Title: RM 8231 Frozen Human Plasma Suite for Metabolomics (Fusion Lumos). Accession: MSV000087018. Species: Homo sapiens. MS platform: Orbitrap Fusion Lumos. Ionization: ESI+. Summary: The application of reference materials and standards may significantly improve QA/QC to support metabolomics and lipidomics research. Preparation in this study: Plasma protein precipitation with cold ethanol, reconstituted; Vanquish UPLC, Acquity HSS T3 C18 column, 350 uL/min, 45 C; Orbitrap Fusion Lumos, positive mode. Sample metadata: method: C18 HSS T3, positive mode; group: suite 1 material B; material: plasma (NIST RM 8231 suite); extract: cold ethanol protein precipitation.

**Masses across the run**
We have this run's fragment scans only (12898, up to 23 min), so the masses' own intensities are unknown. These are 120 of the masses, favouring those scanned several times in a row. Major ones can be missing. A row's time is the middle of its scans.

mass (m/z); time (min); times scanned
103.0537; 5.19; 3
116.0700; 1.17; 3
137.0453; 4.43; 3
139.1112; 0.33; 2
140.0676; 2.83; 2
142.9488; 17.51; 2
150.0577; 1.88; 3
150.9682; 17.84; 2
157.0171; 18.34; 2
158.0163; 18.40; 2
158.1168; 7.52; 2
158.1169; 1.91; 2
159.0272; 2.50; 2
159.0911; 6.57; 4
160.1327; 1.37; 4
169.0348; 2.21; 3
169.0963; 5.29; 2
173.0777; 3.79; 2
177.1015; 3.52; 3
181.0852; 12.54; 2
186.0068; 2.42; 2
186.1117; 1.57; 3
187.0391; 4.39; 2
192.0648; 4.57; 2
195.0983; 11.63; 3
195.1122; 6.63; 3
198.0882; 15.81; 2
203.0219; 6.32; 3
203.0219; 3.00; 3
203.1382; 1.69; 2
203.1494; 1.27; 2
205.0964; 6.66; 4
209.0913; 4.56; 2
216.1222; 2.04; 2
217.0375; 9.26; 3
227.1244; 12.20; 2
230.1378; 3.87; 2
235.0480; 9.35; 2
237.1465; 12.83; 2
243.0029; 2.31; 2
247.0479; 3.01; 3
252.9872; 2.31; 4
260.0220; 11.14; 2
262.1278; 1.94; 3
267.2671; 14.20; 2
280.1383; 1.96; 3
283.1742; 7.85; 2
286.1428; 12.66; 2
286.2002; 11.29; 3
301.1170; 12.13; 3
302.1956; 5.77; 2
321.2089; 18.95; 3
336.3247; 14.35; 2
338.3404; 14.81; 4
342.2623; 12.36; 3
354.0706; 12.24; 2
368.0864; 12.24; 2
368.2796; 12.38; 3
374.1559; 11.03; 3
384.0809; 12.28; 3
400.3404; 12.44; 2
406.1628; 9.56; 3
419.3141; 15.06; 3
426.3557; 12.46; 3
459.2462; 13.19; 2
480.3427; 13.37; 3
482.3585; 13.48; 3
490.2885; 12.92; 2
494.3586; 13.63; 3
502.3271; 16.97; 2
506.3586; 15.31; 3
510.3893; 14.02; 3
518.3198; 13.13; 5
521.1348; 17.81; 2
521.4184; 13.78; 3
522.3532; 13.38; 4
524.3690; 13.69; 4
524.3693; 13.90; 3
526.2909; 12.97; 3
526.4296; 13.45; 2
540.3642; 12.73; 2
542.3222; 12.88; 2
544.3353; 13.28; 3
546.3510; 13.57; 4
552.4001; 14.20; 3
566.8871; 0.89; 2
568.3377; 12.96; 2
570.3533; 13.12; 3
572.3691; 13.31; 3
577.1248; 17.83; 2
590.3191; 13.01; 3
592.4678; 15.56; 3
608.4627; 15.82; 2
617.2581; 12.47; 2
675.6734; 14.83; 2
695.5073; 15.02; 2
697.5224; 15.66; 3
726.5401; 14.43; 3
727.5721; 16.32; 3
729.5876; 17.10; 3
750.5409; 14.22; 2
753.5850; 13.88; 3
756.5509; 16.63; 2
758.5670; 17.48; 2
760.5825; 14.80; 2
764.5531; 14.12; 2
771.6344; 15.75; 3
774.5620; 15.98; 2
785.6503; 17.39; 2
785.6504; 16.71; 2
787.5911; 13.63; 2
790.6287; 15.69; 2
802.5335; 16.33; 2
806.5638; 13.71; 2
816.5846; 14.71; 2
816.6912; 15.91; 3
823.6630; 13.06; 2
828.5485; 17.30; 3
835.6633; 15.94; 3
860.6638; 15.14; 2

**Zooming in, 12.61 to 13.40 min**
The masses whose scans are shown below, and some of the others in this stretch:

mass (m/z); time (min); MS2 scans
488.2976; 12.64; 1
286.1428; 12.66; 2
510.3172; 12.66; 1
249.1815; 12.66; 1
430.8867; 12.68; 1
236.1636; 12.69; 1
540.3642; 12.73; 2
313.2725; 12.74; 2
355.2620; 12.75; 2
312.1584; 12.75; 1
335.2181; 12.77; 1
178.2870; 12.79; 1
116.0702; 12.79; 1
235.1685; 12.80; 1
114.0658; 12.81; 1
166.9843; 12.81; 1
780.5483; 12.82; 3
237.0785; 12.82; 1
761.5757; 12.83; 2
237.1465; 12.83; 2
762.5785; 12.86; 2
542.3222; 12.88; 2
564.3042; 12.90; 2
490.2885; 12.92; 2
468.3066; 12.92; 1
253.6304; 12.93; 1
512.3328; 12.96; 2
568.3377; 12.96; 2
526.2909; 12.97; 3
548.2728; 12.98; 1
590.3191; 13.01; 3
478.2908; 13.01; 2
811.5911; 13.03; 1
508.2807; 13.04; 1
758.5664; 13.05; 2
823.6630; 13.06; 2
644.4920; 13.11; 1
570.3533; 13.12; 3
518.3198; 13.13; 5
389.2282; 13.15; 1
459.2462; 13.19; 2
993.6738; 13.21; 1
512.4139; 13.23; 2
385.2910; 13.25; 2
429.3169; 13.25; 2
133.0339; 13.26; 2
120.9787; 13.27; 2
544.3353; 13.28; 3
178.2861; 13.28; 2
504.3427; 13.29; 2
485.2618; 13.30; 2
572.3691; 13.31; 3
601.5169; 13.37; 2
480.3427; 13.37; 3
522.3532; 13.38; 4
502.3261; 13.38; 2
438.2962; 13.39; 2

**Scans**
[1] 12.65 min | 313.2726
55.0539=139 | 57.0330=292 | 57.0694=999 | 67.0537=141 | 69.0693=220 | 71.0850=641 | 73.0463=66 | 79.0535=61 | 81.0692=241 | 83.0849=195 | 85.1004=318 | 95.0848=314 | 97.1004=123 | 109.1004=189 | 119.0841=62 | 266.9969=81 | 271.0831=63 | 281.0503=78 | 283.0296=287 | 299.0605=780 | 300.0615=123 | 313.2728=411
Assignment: Likely the lipid MG 16:0 (C19H38O4, [M+H-H2O]+). (p = 0.74).
Peak formulas, by exact mass:
  313.2728: precursor
  119.0841: C9H11+
  109.1004: C8H13+
  97.1004: C7H13+
  95.0848: C7H11+
  85.1004: C6H13+
  83.0849: C6H11+
  81.0692: C6H9+
  79.0535: C6H7+
  71.0850: C5H11+
  69.0693: C5H9+
  67.0537: C5H7+
  57.0694: C4H9+
  57.0330: C3H5O+
  55.0539: C4H7+

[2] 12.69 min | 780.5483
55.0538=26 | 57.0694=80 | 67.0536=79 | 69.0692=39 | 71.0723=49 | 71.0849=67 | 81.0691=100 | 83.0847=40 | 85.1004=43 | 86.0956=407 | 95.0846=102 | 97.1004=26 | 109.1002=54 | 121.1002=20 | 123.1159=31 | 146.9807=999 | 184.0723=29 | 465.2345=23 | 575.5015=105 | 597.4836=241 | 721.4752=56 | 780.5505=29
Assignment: C42H80NNaO8P+; most likely C42H80NO8P as [M+Na]+. No structure assigned. (p = 0.82). Likely class: Glycerophospholipids.
Peak formulas, by exact mass:
  780.5505: precursor
  597.4836: C39H65O4+
  146.9807: C2H5NaO4P+
  109.1002: C8H13+
  95.0846: C7H11+
  86.0956: C5H12N+
  85.1004: C6H13+
  83.0847: C6H11+
  81.0691: C6H9+
  71.0849: C5H11+
  67.0536: C5H7+
  57.0694: C4H9+

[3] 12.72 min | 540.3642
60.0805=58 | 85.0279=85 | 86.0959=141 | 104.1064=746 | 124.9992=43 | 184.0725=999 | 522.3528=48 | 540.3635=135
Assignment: C26H55NO8P+; most likely C26H54NO8P as [M+H]+. No structure assigned. (p = 0.94). Likely class: Glycerophospholipids.
Peak formulas, by exact mass:
  540.3635: precursor
  522.3528: C26H53NO7P+ (H2O lost)
  184.0725: C5H15NO4P+
  124.9992: C2H6O4P+
  104.1064: C5H14NO+
  86.0959: C5H12N+
  85.0279: C4H5O2+
  60.0805: C3H10N+

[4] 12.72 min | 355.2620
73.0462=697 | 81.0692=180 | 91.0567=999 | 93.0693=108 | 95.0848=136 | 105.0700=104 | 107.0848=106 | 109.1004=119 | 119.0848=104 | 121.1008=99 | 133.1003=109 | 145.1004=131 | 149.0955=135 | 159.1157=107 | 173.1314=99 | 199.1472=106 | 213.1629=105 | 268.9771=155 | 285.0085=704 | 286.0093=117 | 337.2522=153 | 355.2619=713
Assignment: Composition C24H35O2+; not identified further. A better scan would help confirm this. Much of the strong signal is not assigned to this ion.

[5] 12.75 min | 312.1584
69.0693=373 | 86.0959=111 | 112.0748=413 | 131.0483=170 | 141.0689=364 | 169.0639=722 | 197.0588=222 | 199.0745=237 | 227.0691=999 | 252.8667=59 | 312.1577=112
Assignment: [M+H]+ of C19H21NO3, probably Piperettine, O=C(C=CC=CC=Cc1ccc2c(c1)OCO2)N1CCCCC1. (p = 0.71). Likely class: Benzodioxoles.
Possible structures for C19H21NO3 [M+H]+ (probability):
  Piperettine, O=C(C=CC=CC=Cc1ccc2c(c1)OCO2)N1CCCCC1: 0.71
  none of these: 0.29
Peak formulas, by exact mass:
  312.1577: precursor
  227.0691: C14H11O3+ (C5H11N lost)
  199.0745: C13H11O2+
  197.0588: C13H9O2+
  169.0639: C12H9O+
  141.0689: C11H9+
  131.0483: C9H7O+
  112.0748: C6H10NO+
  86.0959: C5H12N+
  69.0693: C5H9+

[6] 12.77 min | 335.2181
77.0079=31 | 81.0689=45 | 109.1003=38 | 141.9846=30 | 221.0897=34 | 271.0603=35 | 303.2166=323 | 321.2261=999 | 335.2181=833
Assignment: Best ion formula, uncertain: C18H32NaO4+. A better scan would help confirm this. Much of the strong signal is not assigned to this ion.

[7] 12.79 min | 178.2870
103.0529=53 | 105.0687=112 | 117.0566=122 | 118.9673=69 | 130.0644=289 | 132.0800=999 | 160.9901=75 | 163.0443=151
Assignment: Formula: undetermined. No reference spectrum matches.

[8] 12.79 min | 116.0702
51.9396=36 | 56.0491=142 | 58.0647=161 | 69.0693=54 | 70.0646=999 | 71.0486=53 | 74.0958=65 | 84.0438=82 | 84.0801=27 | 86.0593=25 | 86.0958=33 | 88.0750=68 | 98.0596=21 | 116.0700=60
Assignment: Tentatively Proline, O=C(O)C1CCCN1 (C5H9NO2, [M+H]+). (p = 0.69). Likely class: Carboxylic acids and derivatives.
Possible structures for C5H9NO2 [M+H]+ (probability):
  Proline, O=C(O)C1CCCN1: 0.69
  none of these: 0.31
Peak formulas, by exact mass:
  116.0700: precursor
  88.0750: C4H10NO+ (CO lost)
  84.0438: C4H6NO+ (CH4O lost)
  71.0486: C4H7O+ (CH3NO lost)
  70.0646: C4H8N+ (CH2O2 lost)
  58.0647: C3H8N+ (C2H2O2 lost)
  56.0491: C3H6N+ (C2H4O2 lost)

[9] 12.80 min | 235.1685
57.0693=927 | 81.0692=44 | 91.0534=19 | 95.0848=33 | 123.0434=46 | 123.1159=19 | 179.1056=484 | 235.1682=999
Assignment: [M+H]+ of C15H22O2, probably 3,5-Ditert-butyl-4-hydroxybenzaldehyde, CC(C)(C)c1cc(C=O)cc(C(C)(C)C)c1O. (p = 0.87).
Possible structures for C15H22O2 [M+H]+ (probability):
  3,5-Ditert-butyl-4-hydroxybenzaldehyde, CC(C)(C)c1cc(C=O)cc(C(C)(C)C)c1O: 0.87
  3,5-Di-tert-butylsalicylaldehyde, CC(C)(C)c1cc(C=O)c(O)c(C(C)(C)C)c1: 0.06
  none of these: 0.07
Peak formulas, by exact mass:
  235.1682: precursor
  179.1056: C11H15O2+ (C4H8 lost)
  123.0434: C7H7O2+
  81.0692: C6H9+
  57.0693: C4H9+

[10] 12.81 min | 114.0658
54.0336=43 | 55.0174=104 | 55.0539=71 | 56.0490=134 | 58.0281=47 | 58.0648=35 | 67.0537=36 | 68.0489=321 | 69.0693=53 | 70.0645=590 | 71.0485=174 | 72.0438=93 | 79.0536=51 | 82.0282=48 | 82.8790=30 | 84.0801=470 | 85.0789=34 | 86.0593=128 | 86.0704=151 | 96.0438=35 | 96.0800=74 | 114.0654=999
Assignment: C4H8N3O+; most likely C4H7N3O as [M+H]+. No structure assigned.

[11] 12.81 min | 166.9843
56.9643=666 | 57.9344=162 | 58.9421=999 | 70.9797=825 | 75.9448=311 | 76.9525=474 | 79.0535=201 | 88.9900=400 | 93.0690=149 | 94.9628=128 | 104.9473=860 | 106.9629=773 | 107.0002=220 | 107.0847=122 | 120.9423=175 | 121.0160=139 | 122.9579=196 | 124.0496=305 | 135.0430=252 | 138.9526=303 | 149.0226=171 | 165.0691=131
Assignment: Likely inorganic or metal-containing ion. (p = 0.80)

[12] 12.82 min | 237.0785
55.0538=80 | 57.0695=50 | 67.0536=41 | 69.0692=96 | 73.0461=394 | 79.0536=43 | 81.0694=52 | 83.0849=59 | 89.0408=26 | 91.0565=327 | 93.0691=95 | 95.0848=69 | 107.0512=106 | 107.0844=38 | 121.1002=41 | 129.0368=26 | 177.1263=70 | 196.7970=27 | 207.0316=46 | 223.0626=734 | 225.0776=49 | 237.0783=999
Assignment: Likely siloxane background ion. (p = 0.95)

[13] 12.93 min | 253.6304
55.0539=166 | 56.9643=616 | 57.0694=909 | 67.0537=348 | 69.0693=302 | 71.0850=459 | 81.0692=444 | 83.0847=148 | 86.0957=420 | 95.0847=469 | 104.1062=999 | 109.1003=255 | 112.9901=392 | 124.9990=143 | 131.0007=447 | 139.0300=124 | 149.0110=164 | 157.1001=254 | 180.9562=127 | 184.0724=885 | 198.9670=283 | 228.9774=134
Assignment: Formula: undetermined. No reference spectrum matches.

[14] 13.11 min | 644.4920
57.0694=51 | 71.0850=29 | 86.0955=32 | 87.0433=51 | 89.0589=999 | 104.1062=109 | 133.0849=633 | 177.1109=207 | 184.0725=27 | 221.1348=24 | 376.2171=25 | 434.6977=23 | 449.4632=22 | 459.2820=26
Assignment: C32H70NO11+; most likely C32H66O11 as [M+NH4]+. No structure assigned. (p = 0.88). Likely class: Organooxygen compounds.
Possible structures for C32H66O11 [M+NH4]+ (probability):
  CCCCCCCCCCCCOCCOCCOCCOCCOCCOCCOCCOCCOCCOCCO: 0.37
  CC(C)CC(C)CC(CC(C)C)OCCOCCOCCOCCOCCOCCOCCOCCOCCOCCO: 0.06
  CCCCCCCCCCC(C)OCCOCCOCCOCCOCCOCCOCCOCCOCCOCCO (in silico): 0.04
  none of these: 0.53
Peak formulas, by exact mass:
  177.1109: C8H17O4+
  133.0849: C6H13O3+
  89.0589: C4H9O2+
  87.0433: C4H7O2+
  57.0694: C4H9+

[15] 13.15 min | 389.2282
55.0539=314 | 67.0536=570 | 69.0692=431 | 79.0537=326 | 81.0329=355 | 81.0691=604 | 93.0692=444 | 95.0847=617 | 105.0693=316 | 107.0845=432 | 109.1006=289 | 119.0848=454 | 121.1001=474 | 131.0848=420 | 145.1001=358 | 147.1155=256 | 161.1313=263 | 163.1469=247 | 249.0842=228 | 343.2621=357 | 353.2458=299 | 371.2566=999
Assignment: C21H34NaO5+; most likely C21H34O5 as [M+Na]+. No structure assigned. (p = 0.91).
Peak formulas, by exact mass:
  163.1469: C12H19+
  161.1313: C12H17+
  147.1155: C11H15+
  145.1001: C11H13+
  131.0848: C10H11+
  121.1001: C9H13+
  119.0848: C9H11+
  109.1006: C8H13+
  107.0845: C8H11+
  105.0693: C8H9+
  95.0847: C7H11+
  93.0692: C7H9+
  81.0691: C6H9+
  81.0329: C5H5O+
  79.0537: C6H7+
  69.0692: C5H9+
  67.0536: C5H7+
  55.0539: C4H7+

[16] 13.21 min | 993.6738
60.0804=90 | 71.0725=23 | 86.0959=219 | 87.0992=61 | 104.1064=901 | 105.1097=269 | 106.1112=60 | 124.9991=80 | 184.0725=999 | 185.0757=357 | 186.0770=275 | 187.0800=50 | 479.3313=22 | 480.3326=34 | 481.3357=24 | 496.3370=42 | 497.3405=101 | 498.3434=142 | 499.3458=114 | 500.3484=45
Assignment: Best ion formula, uncertain: C48H101N2O14P2+. What was isolated is the M+2 isotope of that ion. (p = 0.62)

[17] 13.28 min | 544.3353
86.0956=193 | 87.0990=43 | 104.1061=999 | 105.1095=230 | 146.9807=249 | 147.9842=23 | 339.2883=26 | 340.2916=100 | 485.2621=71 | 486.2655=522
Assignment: C26H52NNaO7P+; most likely C26H52NO7P as [M+Na]+. No structure assigned. (p = 0.99). Likely class: Glycerophospholipids.
Peak formulas, by exact mass:
  146.9807: C2H5NaO4P+
  104.1061: C5H14NO+
  86.0956: C5H12N+

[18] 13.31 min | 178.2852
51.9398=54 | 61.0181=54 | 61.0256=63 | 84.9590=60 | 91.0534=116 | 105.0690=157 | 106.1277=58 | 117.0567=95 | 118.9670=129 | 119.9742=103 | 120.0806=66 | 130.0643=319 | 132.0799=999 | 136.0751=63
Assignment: Formula: undetermined. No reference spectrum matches.

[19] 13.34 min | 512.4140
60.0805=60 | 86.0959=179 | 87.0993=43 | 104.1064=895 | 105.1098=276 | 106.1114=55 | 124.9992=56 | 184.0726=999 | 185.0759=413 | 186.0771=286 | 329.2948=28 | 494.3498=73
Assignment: Low-mass fragments fit 104.1064 C5H14NO+, 86.0959 C5H12N+, 60.0805 C3H10N+. Formula: undetermined. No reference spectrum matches.

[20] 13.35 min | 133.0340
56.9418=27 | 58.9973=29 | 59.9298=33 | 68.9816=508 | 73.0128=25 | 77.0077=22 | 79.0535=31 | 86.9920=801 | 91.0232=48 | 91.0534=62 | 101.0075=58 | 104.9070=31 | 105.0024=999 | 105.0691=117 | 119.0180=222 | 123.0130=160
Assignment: Reads as magnesium adduct ion (MgC3H9O4+). (p = 0.97)

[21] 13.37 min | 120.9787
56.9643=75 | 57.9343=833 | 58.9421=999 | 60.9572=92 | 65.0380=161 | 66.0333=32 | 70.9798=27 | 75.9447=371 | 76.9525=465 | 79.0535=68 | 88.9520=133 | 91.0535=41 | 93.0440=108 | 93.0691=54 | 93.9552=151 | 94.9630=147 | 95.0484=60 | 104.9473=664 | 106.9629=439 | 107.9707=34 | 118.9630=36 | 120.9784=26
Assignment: Likely inorganic or metal-containing ion. (p = 0.80)

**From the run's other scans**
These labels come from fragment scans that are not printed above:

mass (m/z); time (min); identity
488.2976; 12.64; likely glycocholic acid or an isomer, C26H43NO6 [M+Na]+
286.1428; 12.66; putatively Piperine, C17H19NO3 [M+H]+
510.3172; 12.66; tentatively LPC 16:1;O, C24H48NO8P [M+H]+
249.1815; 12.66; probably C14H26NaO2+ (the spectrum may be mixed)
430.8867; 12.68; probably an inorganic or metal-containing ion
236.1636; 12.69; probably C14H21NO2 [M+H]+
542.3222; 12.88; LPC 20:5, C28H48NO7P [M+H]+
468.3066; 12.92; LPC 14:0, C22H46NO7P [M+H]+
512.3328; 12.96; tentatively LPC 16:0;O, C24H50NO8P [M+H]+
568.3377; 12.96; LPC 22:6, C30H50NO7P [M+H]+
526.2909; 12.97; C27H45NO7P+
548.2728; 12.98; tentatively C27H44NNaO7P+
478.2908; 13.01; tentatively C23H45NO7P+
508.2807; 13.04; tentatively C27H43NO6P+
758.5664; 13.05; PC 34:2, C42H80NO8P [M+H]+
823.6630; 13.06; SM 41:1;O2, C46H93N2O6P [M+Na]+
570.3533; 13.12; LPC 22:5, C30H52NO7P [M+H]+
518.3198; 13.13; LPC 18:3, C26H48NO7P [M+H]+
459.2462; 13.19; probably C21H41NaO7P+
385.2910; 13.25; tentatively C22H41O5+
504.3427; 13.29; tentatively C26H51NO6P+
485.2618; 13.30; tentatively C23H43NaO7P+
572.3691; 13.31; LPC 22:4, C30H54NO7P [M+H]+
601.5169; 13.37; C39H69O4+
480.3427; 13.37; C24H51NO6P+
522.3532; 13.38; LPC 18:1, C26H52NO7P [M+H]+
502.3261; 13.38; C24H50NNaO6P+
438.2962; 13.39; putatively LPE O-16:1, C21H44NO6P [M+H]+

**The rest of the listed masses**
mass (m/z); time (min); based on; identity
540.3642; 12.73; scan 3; probably C26H54NO8P [M+H]+
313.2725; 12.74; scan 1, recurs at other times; likely MG 16:0, C19H38O4 [M+H-H2O]+ (perhaps background, or a peak's tail)
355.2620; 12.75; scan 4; probably C24H35O2+ (the spectrum may be mixed)
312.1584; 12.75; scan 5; likely Piperettine, C19H21NO3 [M+H]+
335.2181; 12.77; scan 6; tentatively C18H32NaO4+ (the spectrum may be mixed)
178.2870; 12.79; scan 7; unknown
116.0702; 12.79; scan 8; tentatively Proline, C5H9NO2 [M+H]+
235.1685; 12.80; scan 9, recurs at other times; likely 3,5-Ditert-butyl-4-hydroxybenzaldehyde, C15H22O2 [M+H]+, usually a lab contaminant (perhaps background, or a peak's tail)
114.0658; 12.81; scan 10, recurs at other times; probably C4H7N3O [M+H]+ (perhaps background, or a peak's tail)
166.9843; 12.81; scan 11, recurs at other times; probably an inorganic or metal-containing ion (perhaps background, or a peak's tail)
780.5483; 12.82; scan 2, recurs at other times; probably C42H80NO8P [M+Na]+ (perhaps background, or a peak's tail)
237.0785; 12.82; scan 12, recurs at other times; probably a siloxane background ion (perhaps background, or a peak's tail)
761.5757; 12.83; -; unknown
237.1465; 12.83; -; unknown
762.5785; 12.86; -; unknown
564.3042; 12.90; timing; probably [M+Na]+ of the molecule that gives 542.3222 (LPC 20:5)
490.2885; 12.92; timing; probably [M+Na]+ of the molecule that gives 468.3066 (LPC 14:0)
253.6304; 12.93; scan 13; unknown
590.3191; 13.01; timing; probably [M+Na]+ of the molecule that gives 568.3377 (LPC 22:6)
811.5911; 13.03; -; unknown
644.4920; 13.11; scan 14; probably C32H66O11 [M+NH4]+
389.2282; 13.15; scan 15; probably C21H34O5 [M+Na]+
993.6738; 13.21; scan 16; perhaps an isotope peak of C48H101N2O14P2+
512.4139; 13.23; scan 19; unknown
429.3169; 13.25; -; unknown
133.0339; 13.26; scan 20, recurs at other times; probably a magnesium adduct ion (perhaps background, or a peak's tail)
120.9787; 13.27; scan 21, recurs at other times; probably an inorganic or metal-containing ion (perhaps background, or a peak's tail)
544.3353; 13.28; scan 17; probably C26H52NO7P [M+Na]+
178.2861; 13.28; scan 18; unknown

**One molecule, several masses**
- At 12.88 min, 2 masses probably come from one molecule, LPC 20:5 (C28H48NO7P): 542.3222 [M+H]+ and 564.3042 [M+Na]+.
- At 12.92 min, 2 masses probably come from one molecule, LPC 14:0 (C22H46NO7P): 468.3066 [M+H]+ and 490.2885 [M+Na]+.
- At 12.96 min, 2 masses probably come from one molecule, LPC 22:6 (C30H50NO7P): 568.3377 [M+H]+ and 590.3191 [M+Na]+.